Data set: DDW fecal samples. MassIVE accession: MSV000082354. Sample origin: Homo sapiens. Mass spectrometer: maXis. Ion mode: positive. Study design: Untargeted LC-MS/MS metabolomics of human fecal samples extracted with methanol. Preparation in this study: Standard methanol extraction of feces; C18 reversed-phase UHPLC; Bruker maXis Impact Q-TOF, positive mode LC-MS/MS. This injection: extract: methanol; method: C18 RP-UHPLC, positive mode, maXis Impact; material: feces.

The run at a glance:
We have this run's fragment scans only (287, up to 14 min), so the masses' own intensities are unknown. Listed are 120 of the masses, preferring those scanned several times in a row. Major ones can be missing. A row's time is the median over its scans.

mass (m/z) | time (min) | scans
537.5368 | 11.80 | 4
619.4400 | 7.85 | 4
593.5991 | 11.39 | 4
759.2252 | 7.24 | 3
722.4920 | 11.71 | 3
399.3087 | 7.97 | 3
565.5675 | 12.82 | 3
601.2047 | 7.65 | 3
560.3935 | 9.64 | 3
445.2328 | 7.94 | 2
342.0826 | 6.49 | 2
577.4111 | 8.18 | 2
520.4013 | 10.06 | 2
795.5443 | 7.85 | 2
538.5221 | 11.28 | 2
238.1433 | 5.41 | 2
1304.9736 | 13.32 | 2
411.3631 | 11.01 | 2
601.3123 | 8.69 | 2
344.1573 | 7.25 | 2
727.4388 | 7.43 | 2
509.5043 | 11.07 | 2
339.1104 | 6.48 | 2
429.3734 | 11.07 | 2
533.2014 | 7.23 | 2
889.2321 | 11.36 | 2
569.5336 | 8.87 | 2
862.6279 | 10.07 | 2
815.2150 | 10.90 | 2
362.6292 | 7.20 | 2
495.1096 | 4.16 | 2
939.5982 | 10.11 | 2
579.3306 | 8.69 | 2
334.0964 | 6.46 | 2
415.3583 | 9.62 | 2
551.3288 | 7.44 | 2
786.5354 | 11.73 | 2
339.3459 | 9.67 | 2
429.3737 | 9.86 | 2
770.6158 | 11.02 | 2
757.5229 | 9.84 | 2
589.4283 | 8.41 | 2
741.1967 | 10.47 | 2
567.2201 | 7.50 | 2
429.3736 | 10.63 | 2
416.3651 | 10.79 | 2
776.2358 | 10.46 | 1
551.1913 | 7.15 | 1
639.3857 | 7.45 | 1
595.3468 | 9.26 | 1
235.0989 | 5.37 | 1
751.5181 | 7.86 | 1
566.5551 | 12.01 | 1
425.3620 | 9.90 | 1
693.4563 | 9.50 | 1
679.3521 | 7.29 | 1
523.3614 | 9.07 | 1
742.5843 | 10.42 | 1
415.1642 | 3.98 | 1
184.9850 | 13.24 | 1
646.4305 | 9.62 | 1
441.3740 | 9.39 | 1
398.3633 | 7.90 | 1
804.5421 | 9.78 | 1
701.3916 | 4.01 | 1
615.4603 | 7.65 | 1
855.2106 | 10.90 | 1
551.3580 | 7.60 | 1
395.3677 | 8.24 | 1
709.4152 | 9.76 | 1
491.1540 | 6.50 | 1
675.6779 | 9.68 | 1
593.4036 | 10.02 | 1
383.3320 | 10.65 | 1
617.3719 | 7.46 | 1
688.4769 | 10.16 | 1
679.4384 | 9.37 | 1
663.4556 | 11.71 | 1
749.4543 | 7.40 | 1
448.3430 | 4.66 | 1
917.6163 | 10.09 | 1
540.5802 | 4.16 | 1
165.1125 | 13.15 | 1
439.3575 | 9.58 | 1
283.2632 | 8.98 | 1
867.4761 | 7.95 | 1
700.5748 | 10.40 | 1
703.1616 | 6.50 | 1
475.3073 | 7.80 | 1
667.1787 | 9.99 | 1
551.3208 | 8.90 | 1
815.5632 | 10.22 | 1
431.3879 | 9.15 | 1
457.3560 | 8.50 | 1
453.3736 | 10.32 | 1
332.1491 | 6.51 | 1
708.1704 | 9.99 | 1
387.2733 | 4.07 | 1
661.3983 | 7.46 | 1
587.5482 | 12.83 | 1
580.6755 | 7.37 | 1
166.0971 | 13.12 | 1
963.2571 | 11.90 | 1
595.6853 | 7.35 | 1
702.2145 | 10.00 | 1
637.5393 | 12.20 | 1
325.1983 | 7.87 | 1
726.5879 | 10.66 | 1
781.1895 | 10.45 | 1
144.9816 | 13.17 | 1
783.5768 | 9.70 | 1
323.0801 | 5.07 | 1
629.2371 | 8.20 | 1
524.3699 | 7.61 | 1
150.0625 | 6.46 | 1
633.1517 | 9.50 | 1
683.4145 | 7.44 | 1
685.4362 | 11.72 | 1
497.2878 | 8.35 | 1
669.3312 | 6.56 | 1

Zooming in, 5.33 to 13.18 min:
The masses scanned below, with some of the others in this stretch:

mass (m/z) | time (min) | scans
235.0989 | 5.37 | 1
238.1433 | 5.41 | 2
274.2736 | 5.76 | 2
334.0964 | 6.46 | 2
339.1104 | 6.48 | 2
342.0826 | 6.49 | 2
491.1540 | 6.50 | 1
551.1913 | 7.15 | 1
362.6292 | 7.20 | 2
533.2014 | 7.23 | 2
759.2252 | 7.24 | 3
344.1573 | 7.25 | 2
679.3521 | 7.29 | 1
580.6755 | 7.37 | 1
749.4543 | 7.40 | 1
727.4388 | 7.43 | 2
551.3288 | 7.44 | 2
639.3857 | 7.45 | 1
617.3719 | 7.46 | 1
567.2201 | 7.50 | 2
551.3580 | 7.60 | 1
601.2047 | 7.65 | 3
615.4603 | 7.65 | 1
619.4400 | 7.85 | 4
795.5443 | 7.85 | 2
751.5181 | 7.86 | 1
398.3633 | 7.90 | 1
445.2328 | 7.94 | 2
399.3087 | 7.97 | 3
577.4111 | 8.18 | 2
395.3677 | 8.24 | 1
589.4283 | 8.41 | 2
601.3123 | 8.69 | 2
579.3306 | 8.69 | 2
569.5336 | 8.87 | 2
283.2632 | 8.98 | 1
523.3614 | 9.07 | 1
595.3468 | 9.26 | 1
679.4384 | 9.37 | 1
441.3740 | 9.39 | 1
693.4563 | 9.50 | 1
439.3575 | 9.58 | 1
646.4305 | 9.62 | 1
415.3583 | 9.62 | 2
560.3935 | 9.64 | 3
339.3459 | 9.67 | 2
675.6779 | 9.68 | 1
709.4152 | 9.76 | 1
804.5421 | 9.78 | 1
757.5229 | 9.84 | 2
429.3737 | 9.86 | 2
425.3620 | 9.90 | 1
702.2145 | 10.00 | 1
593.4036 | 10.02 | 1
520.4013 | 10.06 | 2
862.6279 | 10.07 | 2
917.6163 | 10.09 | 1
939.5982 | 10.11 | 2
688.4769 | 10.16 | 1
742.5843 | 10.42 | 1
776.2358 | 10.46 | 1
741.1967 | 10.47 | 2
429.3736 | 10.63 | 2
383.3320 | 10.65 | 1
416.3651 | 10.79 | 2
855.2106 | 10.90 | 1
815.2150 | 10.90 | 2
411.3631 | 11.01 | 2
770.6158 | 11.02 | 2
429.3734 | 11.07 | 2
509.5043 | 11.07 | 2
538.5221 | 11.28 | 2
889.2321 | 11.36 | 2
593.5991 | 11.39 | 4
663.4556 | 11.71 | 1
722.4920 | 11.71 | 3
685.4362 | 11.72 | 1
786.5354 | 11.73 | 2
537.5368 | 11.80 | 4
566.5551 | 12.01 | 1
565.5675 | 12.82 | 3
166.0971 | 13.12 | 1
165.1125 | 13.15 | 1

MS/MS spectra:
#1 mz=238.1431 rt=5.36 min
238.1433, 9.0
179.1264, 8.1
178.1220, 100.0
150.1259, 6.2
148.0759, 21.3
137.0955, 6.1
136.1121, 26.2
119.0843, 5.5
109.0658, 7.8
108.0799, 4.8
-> Losses from the precursor: C2H4O2 to 178.1220. Ion C13H20NO3+, likely [M+H]+ of C13H19NO3; structure open.

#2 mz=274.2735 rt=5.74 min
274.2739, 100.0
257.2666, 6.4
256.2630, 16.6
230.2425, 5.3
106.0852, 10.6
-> Losses from the precursor: H2O to 256.2630. The ion is C16H36NO2+.
Chance of each structure:
- Palmitic acid, CCCCCCCCCCCCCCCC(=O)O as [M+NH4]+ (0.27)
- Lauryldiethanolamine, CCCCCCCCCCCCN(CCO)CCO as [M+H]+ (0.05)
- other (0.68)

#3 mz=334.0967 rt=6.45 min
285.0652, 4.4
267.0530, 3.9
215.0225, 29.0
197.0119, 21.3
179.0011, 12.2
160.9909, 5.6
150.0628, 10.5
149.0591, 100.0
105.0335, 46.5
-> Ranked ion formulas (unconfirmed): C13H20NO7S+, score 0.21. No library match.

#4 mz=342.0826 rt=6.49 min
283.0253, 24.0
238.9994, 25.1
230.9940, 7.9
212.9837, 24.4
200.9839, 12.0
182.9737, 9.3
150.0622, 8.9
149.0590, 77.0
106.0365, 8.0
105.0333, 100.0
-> Likely calcium adduct ion: CaC17H19N2OCl+.

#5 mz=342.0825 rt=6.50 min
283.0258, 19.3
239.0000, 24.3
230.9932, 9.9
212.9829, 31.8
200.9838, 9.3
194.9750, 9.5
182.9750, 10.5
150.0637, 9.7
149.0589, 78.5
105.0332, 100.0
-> Likely calcium adduct ion: CaC17H19N2OCl+.

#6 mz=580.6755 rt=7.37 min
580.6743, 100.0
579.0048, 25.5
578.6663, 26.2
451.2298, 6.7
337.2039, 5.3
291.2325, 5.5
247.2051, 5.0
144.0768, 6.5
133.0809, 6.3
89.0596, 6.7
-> Fragments with one fitting formula: 89.0596 C4H9O2+. Formula: undetermined. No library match.

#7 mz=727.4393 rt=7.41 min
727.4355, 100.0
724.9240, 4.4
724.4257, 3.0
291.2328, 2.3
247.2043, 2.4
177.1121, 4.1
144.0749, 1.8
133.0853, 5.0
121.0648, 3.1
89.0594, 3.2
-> Fragments with one fitting formula: 89.0594 C4H9O2+. Formula: undetermined. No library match.

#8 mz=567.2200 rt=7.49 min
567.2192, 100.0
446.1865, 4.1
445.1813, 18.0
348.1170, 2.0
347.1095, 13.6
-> Ion formula probably C29H36NaO10+.
Chance of each structure for C29H36O10 [M+Na]+:
- Tasumatrol I(rel), CC(=O)OCC1(O)C(O)CC(O)C2(C)C1C(OC(=O)c1ccccc1)C13CCC(C)=C1C2(O)C(=O)OC3(C)C (0.06)
- C=CC1(C)CC(OC(=O)c2ccccc2)C2C(C)(CC(=O)O)C(C(C)(C)C(=O)O)CC(OC(C)=O)C2(O)C1=O (0.04)
- CC(=O)OCC1(O)C(O)CC(O)C2(C)C(=O)C(=O)C3=C(C)CCC3(C(C)(C)OC(=O)c3ccccc3)C(O)C12 (0.03)
- other (0.87)

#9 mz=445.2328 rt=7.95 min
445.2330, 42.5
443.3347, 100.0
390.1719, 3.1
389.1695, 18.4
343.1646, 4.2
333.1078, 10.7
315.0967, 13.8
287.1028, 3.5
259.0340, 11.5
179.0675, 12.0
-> Losses from the precursor: C4H8 to 389.1695. Ion formula probably C20H39NaO7P+.

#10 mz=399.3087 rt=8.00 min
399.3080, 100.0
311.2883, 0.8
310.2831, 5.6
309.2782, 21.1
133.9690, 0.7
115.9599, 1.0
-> Ranked ion formulas (unconfirmed): C23H43O5+, score 0.08. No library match.

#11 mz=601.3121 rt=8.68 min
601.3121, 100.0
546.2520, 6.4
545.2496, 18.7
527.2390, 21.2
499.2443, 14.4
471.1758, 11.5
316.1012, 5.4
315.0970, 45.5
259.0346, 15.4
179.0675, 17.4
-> Losses from the precursor: C4H8 to 545.2496. Ion C28H51NaO10P+, likely [M+Na]+ of C28H51O10P; structure open.

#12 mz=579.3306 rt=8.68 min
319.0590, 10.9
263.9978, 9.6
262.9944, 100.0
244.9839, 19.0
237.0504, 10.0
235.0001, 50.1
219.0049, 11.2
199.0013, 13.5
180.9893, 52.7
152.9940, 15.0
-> Elutes with scan 11, and together they fit one molecule, C28H51O10P, as [M+Na]+ there and [M+H]+ here. The ion is then C28H52O10P+.

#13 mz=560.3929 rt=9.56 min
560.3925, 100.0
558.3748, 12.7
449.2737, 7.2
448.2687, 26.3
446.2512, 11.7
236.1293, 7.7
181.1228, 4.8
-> Ion C31H55NNaO6+, likely [M+Na]+ of C31H55NO6; structure open. A better scan would help confirm this.

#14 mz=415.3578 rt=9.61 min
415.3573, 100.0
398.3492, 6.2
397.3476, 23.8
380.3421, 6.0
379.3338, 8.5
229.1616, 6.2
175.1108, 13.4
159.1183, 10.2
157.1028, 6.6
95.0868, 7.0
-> Losses from the precursor: H2O to 397.3476. Ion C28H47O2+, likely [M+H]+ of C28H46O2; structure open. Class: Steroids and steroid derivatives.
Chance of each structure for C28H46O2 [M+H]+:
- CC(C)C(C)CCC(C)C1CCC2C3C(C=O)=C4CC(O)CCC4(C)C3CCC12C (0.17)
- 7-Ketocampesterol, CC(C)C(C)CCC(C)C1CCC2C3C(=O)C=C4CC(O)CCC4(C)C3CCC12C (0.12)
- CCC(CCCC1CCC2C3C(=O)C=C4CC(O)CCC4(C)C3CCC12C)C(C)C (0.03)
- other (0.68)

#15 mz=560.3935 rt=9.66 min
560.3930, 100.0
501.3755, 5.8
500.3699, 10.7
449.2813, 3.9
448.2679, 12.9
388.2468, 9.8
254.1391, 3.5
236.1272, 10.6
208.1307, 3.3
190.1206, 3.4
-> Losses from the precursor: C2H4O2 to 500.3699. Ion C31H55NNaO6+, likely [M+Na]+ of C31H55NO6; structure open.

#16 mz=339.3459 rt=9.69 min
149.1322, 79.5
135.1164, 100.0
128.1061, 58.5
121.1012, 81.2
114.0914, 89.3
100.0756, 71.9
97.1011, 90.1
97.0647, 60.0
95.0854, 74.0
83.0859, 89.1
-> Fragments with one fitting formula: 135.1164 C10H15+, 121.1012 C9H13+, 97.1011 C7H13+, 95.0854 C7H11+, 83.0859 C6H11+. Formula: undetermined. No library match.

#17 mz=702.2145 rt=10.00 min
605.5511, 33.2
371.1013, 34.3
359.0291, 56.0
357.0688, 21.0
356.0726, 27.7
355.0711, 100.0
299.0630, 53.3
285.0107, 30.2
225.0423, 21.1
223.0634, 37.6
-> Reads as siloxane background ion.

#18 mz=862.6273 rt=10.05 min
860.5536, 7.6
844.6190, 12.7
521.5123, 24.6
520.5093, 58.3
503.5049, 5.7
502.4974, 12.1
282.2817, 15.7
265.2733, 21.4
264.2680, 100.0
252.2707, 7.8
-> Losses from the precursor: H2O to 844.6190. Likely the lipid Hex2Cer 34:1;O2 (C46H87NO13, [M+H]+). A better scan would help confirm this.

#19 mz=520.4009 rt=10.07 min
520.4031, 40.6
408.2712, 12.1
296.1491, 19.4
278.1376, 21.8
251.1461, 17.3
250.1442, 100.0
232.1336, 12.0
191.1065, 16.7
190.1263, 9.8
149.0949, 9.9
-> Ranked ion formulas (unconfirmed): C31H54NO5+, score 0.74. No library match.

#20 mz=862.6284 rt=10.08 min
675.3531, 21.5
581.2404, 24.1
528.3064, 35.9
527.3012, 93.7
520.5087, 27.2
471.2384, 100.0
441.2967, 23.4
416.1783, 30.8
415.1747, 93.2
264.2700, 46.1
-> Lipid Hex2Cer 34:1;O2 (C46H87NO13, [M+H]+); chains and positions are not fixed.

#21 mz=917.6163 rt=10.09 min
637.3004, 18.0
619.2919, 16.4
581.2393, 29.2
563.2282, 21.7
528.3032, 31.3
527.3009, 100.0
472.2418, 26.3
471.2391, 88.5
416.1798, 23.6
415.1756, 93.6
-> Tentatively CC(C)(C)c1cc(CCC(=O)OCC(CO)(COC(=O)CCc2cc(C(C)(C)C)c(O)c(C(C)(C)C)c2)COC(=O)CCc2cc(C(C)(C)C)c(O)c(C(C)(C)C)c2)cc(C(C)(C)C)c1O (C56H84O10, [M+H]+). A better scan would help confirm this.
Chance of each structure for C56H84O10 [M+H]+:
- CC(C)(C)c1cc(CCC(=O)OCC(CO)(COC(=O)CCc2cc(C(C)(C)C)c(O)c(C(C)(C)C)c2)COC(=O)CCc2cc(C(C)(C)C)c(O)c(C(C)(C)C)c2)cc(C(C)(C)C)c1O (0.60)
- other (0.40)

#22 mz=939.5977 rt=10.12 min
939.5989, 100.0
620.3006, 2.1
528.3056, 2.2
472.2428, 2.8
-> Elutes with scan 21, and the two masses fit one molecule, C56H84O10, as [M+H]+ there and [M+Na]+ here. Tentatively CC(C)(C)c1cc(CCC(=O)OCC(CO)(COC(=O)CCc2cc(C(C)(C)C)c(O)c(C(C)(C)C)c2)COC(=O)CCc2cc(C(C)(C)C)c(O)c(C(C)(C)C)c2)cc(C(C)(C)C)c1O (C56H84O10, [M+Na]+). This ion alone may not settle the call.

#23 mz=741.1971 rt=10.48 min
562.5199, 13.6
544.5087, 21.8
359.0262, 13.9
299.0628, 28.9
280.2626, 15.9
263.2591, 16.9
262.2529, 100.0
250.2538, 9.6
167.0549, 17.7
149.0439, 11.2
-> Reads as siloxane background ion.

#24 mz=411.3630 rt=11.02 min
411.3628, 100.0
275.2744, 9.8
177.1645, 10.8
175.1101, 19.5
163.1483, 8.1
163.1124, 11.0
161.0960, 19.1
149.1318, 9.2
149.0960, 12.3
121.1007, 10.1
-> The ion is C29H47O+. Class: Steroids and steroid derivatives.
Chance of each structure for C29H46O [M+H]+:
- Stigmasta-4,6-dien-3-one, CCC(CCC(C)C1CCC2C3C=CC4=CC(=O)CCC4(C)C3CCC12C)C(C)C (0.36)
- Stigmasta-3,5-dien-7-one, CCC(CCC(C)C1CCC2C3C(=O)C=C4C=CCCC4(C)C3CCC12C)C(C)C (0.06)
- other (0.58)

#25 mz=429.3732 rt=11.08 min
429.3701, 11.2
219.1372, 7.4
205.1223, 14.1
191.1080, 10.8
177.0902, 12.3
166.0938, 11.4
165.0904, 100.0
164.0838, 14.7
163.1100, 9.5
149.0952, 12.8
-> Ion C29H49O2+, likely [M+H]+ of C29H48O2; structure open.

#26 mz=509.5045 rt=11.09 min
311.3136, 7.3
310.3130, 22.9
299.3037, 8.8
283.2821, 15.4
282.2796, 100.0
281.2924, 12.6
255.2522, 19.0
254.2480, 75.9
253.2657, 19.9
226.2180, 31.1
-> [M+H]+ of C32H64N2O2; a weak lead is N-[2-(tetradecanoylamino)ethyl]hexadecanamide, CCCCCCCCCCCCCCCC(=O)NCCNC(=O)CCCCCCCCCCCCC or something close to it. Class: Fatty Acyls.

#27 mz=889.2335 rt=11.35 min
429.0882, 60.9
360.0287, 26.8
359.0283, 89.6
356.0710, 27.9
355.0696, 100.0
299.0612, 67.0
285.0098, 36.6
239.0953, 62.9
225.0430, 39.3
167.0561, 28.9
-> Reads as siloxane background ion.

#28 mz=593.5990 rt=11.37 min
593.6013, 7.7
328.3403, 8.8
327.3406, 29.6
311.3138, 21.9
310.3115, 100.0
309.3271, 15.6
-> [M+H]+ of C38H76N2O2; probably CCCCCCCCCCCCCCCCCC(=O)NCCNC(=O)CCCCCCCCCCCCCCCCC or a near isomer. Class: Fatty Acyls.

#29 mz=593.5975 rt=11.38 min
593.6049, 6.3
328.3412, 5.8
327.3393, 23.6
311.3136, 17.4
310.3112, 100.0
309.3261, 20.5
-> [M+H]+ of C38H76N2O2; probably CCCCCCCCCCCCCCCCCC(=O)NCCNC(=O)CCCCCCCCCCCCCCCCC or a near isomer. Class: Fatty Acyls.

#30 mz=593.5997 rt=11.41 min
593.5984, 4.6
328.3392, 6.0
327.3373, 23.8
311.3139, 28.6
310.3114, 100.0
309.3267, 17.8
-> [M+H]+ of C38H76N2O2; probably CCCCCCCCCCCCCCCCCC(=O)NCCNC(=O)CCCCCCCCCCCCCCCCC or a near isomer.

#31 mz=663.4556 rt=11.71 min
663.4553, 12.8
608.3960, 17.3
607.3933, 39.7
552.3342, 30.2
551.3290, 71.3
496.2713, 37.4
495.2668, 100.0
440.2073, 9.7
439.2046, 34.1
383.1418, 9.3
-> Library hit: Tris(2,4-di-tert-butylphenyl)phosphate; C42H63O4P; [M+H]+; CC(C)(C)c1ccc(OP(=O)(Oc2ccc(C(C)(C)C)cc2C(C)(C)C)Oc2ccc(C(C)(C)C)cc2C(C)(C)C)c(C(C)(C)C)c1. Isomers are not excluded. (Organic phosphoric acids and derivatives)

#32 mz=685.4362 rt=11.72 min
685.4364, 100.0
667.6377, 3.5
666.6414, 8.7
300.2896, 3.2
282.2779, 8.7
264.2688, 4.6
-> Comes out with scan 31, and the two masses fit one molecule, C42H63O4P, as [M+H]+ there and [M+Na]+ here. So this ion is probably C42H63NaO4P+.

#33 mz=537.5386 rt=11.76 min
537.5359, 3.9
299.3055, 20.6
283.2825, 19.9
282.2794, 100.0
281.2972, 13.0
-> [M+H]+ of C34H68N2O2; a weak lead is N-[2-(hexadecanoylamino)ethyl]hexadecanamide, CCCCCCCCCCCCCCCC(=O)NCCNC(=O)CCCCCCCCCCCCCCC or something close to it.

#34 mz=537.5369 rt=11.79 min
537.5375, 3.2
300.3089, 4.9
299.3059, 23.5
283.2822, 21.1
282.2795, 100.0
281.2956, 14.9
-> [M+H]+ of C34H68N2O2; a weak lead is N-[2-(hexadecanoylamino)ethyl]hexadecanamide, CCCCCCCCCCCCCCCC(=O)NCCNC(=O)CCCCCCCCCCCCCCC or something close to it. Class: Fatty Acyls.

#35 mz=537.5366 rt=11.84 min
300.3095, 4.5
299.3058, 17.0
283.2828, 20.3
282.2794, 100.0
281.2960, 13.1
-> [M+H]+ of C34H68N2O2; a weak lead is N-[2-(hexadecanoylamino)ethyl]hexadecanamide, CCCCCCCCCCCCCCCC(=O)NCCNC(=O)CCCCCCCCCCCCCCC or something close to it. Class: Fatty Acyls.

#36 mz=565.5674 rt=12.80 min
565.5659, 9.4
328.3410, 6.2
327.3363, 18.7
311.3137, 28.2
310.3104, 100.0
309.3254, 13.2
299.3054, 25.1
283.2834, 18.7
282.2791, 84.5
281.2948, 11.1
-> [M+H]+ of C36H72N2O2; probably N-[2-(hexadecanoylamino)ethyl]octadecanamide, CCCCCCCCCCCCCCCCCC(=O)NCCNC(=O)CCCCCCCCCCCCCCC or a near isomer. Class: Fatty Acyls.

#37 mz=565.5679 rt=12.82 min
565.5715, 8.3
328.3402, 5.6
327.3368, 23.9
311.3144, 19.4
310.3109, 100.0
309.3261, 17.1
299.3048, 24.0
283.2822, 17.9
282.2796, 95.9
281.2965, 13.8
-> [M+H]+ of C36H72N2O2; probably N-[2-(hexadecanoylamino)ethyl]octadecanamide, CCCCCCCCCCCCCCCCCC(=O)NCCNC(=O)CCCCCCCCCCCCCCC or a near isomer. Class: Fatty Acyls.

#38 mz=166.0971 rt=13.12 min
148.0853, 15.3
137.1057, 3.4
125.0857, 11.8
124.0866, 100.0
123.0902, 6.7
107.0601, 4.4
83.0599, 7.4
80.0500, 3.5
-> Losses from the precursor: H2O to 148.0853, C2H2O to 124.0866. Ion C8H12N3O+, likely [M+H]+ of C8H11N3O; structure open.
Chance of each structure for C8H11N3O [M+H]+:
- N-(2,5-dimethylpyrimidin-4-yl)acetamide, CC(=O)Nc1nc(C)ncc1C (in silico) (0.09)
- CC(=O)Nc1cnc(C)nc1C (in silico) (0.04)
- CC(=O)Nc1nc(C)cnc1C (in silico) (0.04)
- other (0.83)

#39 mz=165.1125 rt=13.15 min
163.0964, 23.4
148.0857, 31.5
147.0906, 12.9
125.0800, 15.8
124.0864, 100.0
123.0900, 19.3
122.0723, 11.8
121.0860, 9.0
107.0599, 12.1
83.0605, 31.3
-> Losses from the precursor: NH3 to 148.0857. Ion formula probably C6H14N4Na+. This spectrum alone may not be enough to confirm it.

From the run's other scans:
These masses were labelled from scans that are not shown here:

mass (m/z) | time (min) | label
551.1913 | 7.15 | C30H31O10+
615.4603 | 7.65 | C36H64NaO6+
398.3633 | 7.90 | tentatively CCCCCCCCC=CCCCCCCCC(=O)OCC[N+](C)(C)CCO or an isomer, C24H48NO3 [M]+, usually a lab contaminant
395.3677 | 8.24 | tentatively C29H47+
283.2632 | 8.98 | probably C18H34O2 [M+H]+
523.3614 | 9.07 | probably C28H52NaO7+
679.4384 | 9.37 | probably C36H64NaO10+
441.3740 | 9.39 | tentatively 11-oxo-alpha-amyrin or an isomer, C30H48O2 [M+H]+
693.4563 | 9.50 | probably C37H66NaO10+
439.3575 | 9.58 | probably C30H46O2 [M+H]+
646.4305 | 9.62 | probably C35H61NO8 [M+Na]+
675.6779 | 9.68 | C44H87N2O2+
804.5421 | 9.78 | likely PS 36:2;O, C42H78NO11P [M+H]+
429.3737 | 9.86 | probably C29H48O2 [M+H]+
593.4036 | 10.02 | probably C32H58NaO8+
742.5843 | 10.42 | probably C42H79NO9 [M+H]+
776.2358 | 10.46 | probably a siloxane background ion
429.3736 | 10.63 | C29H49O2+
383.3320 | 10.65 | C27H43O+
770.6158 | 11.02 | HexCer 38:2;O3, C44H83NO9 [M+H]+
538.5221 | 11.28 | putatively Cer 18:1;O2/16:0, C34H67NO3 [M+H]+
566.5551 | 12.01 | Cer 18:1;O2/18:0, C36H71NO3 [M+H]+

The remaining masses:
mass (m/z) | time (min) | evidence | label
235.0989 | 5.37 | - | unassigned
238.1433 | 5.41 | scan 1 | probably C13H19NO3 [M+H]+
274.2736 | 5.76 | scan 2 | C16H36NO2+
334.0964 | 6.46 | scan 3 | unassigned
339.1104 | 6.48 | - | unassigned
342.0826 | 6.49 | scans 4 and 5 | probably a calcium adduct ion
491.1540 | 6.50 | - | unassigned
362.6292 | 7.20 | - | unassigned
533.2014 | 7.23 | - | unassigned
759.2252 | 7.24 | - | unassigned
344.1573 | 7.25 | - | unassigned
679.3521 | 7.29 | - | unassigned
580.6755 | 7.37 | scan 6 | unassigned
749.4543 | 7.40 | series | likely an ethoxylated polymer, in a series with steps of C2H4O
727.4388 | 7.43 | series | likely an ethoxylated polymer, in a series with steps of C2H4O
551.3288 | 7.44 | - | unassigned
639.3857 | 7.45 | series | likely an ethoxylated polymer, in a series with steps of C2H4O
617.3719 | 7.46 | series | likely an ethoxylated polymer, in a series with steps of C2H4O
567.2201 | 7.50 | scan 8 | tentatively C29H36NaO10+
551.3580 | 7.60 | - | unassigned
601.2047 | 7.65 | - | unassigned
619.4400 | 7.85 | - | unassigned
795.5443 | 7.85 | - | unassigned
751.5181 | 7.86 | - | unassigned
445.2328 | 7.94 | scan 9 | tentatively C20H39NaO7P+
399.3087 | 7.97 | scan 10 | unassigned
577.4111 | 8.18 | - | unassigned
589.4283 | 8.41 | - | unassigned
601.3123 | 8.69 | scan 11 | probably C28H51O10P [M+Na]+
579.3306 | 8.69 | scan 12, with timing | probably [M+H]+ of the molecule that gives 601.3123 (C28H51O10P)
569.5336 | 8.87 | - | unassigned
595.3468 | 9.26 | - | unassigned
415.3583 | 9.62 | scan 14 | probably C28H46O2 [M+H]+
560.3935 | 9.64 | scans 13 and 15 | probably C31H55NO6 [M+Na]+
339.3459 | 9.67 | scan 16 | unassigned
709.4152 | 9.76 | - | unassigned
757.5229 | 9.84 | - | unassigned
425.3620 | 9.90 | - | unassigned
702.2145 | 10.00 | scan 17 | probably a siloxane background ion
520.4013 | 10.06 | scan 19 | unassigned
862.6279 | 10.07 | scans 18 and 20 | likely Hex2Cer 34:1;O2, C46H87NO13 [M+H]+
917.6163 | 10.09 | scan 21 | tentatively CC(C)(C)c1cc(CCC(=O)OCC(CO)(COC(=O)CCc2cc(C(C)(C)C)c(O)c(C(C)(C)C)c2)COC(=O)CCc2cc(C(C)(C)C)c(O)c(C(C)(C)C)c2)cc(C(C)(C)C)c1O, C56H84O10 [M+H]+, usually a lab contaminant
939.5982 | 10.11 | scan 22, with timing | probably [M+Na]+ of the molecule that gives 917.6163 (C56H84O10), usually a lab contaminant
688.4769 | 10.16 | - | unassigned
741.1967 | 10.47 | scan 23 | probably a siloxane background ion
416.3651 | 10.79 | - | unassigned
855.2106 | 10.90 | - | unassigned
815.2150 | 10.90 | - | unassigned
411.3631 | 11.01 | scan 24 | C29H47O+
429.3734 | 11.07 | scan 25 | probably C29H48O2 [M+H]+
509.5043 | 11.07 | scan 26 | tentatively N-[2-(tetradecanoylamino)ethyl]hexadecanamide or an isomer, C32H64N2O2 [M+H]+, usually a lab contaminant
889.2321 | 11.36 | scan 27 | probably a siloxane background ion
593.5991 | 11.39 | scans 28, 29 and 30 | likely CCCCCCCCCCCCCCCCCC(=O)NCCNC(=O)CCCCCCCCCCCCCCCCC or an isomer, C38H76N2O2 [M+H]+, usually a lab contaminant
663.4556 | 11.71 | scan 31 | putatively Tris(2,4-di-tert-butylphenyl)phosphate, C42H63O4P [M+H]+, usually a lab contaminant
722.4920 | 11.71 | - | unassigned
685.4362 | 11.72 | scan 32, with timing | probably [M+Na]+ of the molecule that gives 663.4556 (putatively Tris(2,4-di-tert-butylphenyl)phosphate), usually a lab contaminant
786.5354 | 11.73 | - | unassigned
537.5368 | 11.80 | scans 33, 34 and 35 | tentatively N-[2-(hexadecanoylamino)ethyl]hexadecanamide or an isomer, C34H68N2O2 [M+H]+, usually a lab contaminant
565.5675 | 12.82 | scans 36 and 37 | likely N-[2-(hexadecanoylamino)ethyl]octadecanamide or an isomer, C36H72N2O2 [M+H]+, usually a lab contaminant
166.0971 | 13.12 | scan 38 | probably C8H11N3O [M+H]+
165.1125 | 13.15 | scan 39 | tentatively C6H14N4Na+

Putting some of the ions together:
- At 8.69 min, 2 masses probably come from one molecule, C28H51O10P: 601.3123 [M+Na]+ and 579.3306 [M+H]+.
- At 10.09 min, 2 masses probably come from one molecule, tentatively CC(C)(C)c1cc(CCC(=O)OCC(CO)(COC(=O)CCc2cc(C(C)(C)C)c(O)c(C(C)(C)C)c2)COC(=O)CCc2cc(C(C)(C)C)c(O)c(C(C)(C)C)c2)cc(C(C)(C)C)c1O (C56H84O10), usually a lab contaminant: 917.6163 [M+H]+ and 939.5982 [M+Na]+.
- At 11.71 min, 2 masses probably come from one molecule, putatively Tris(2,4-di-tert-butylphenyl)phosphate (C42H63O4P), usually a lab contaminant: 663.4556 [M+H]+ and 685.4362 [M+Na]+.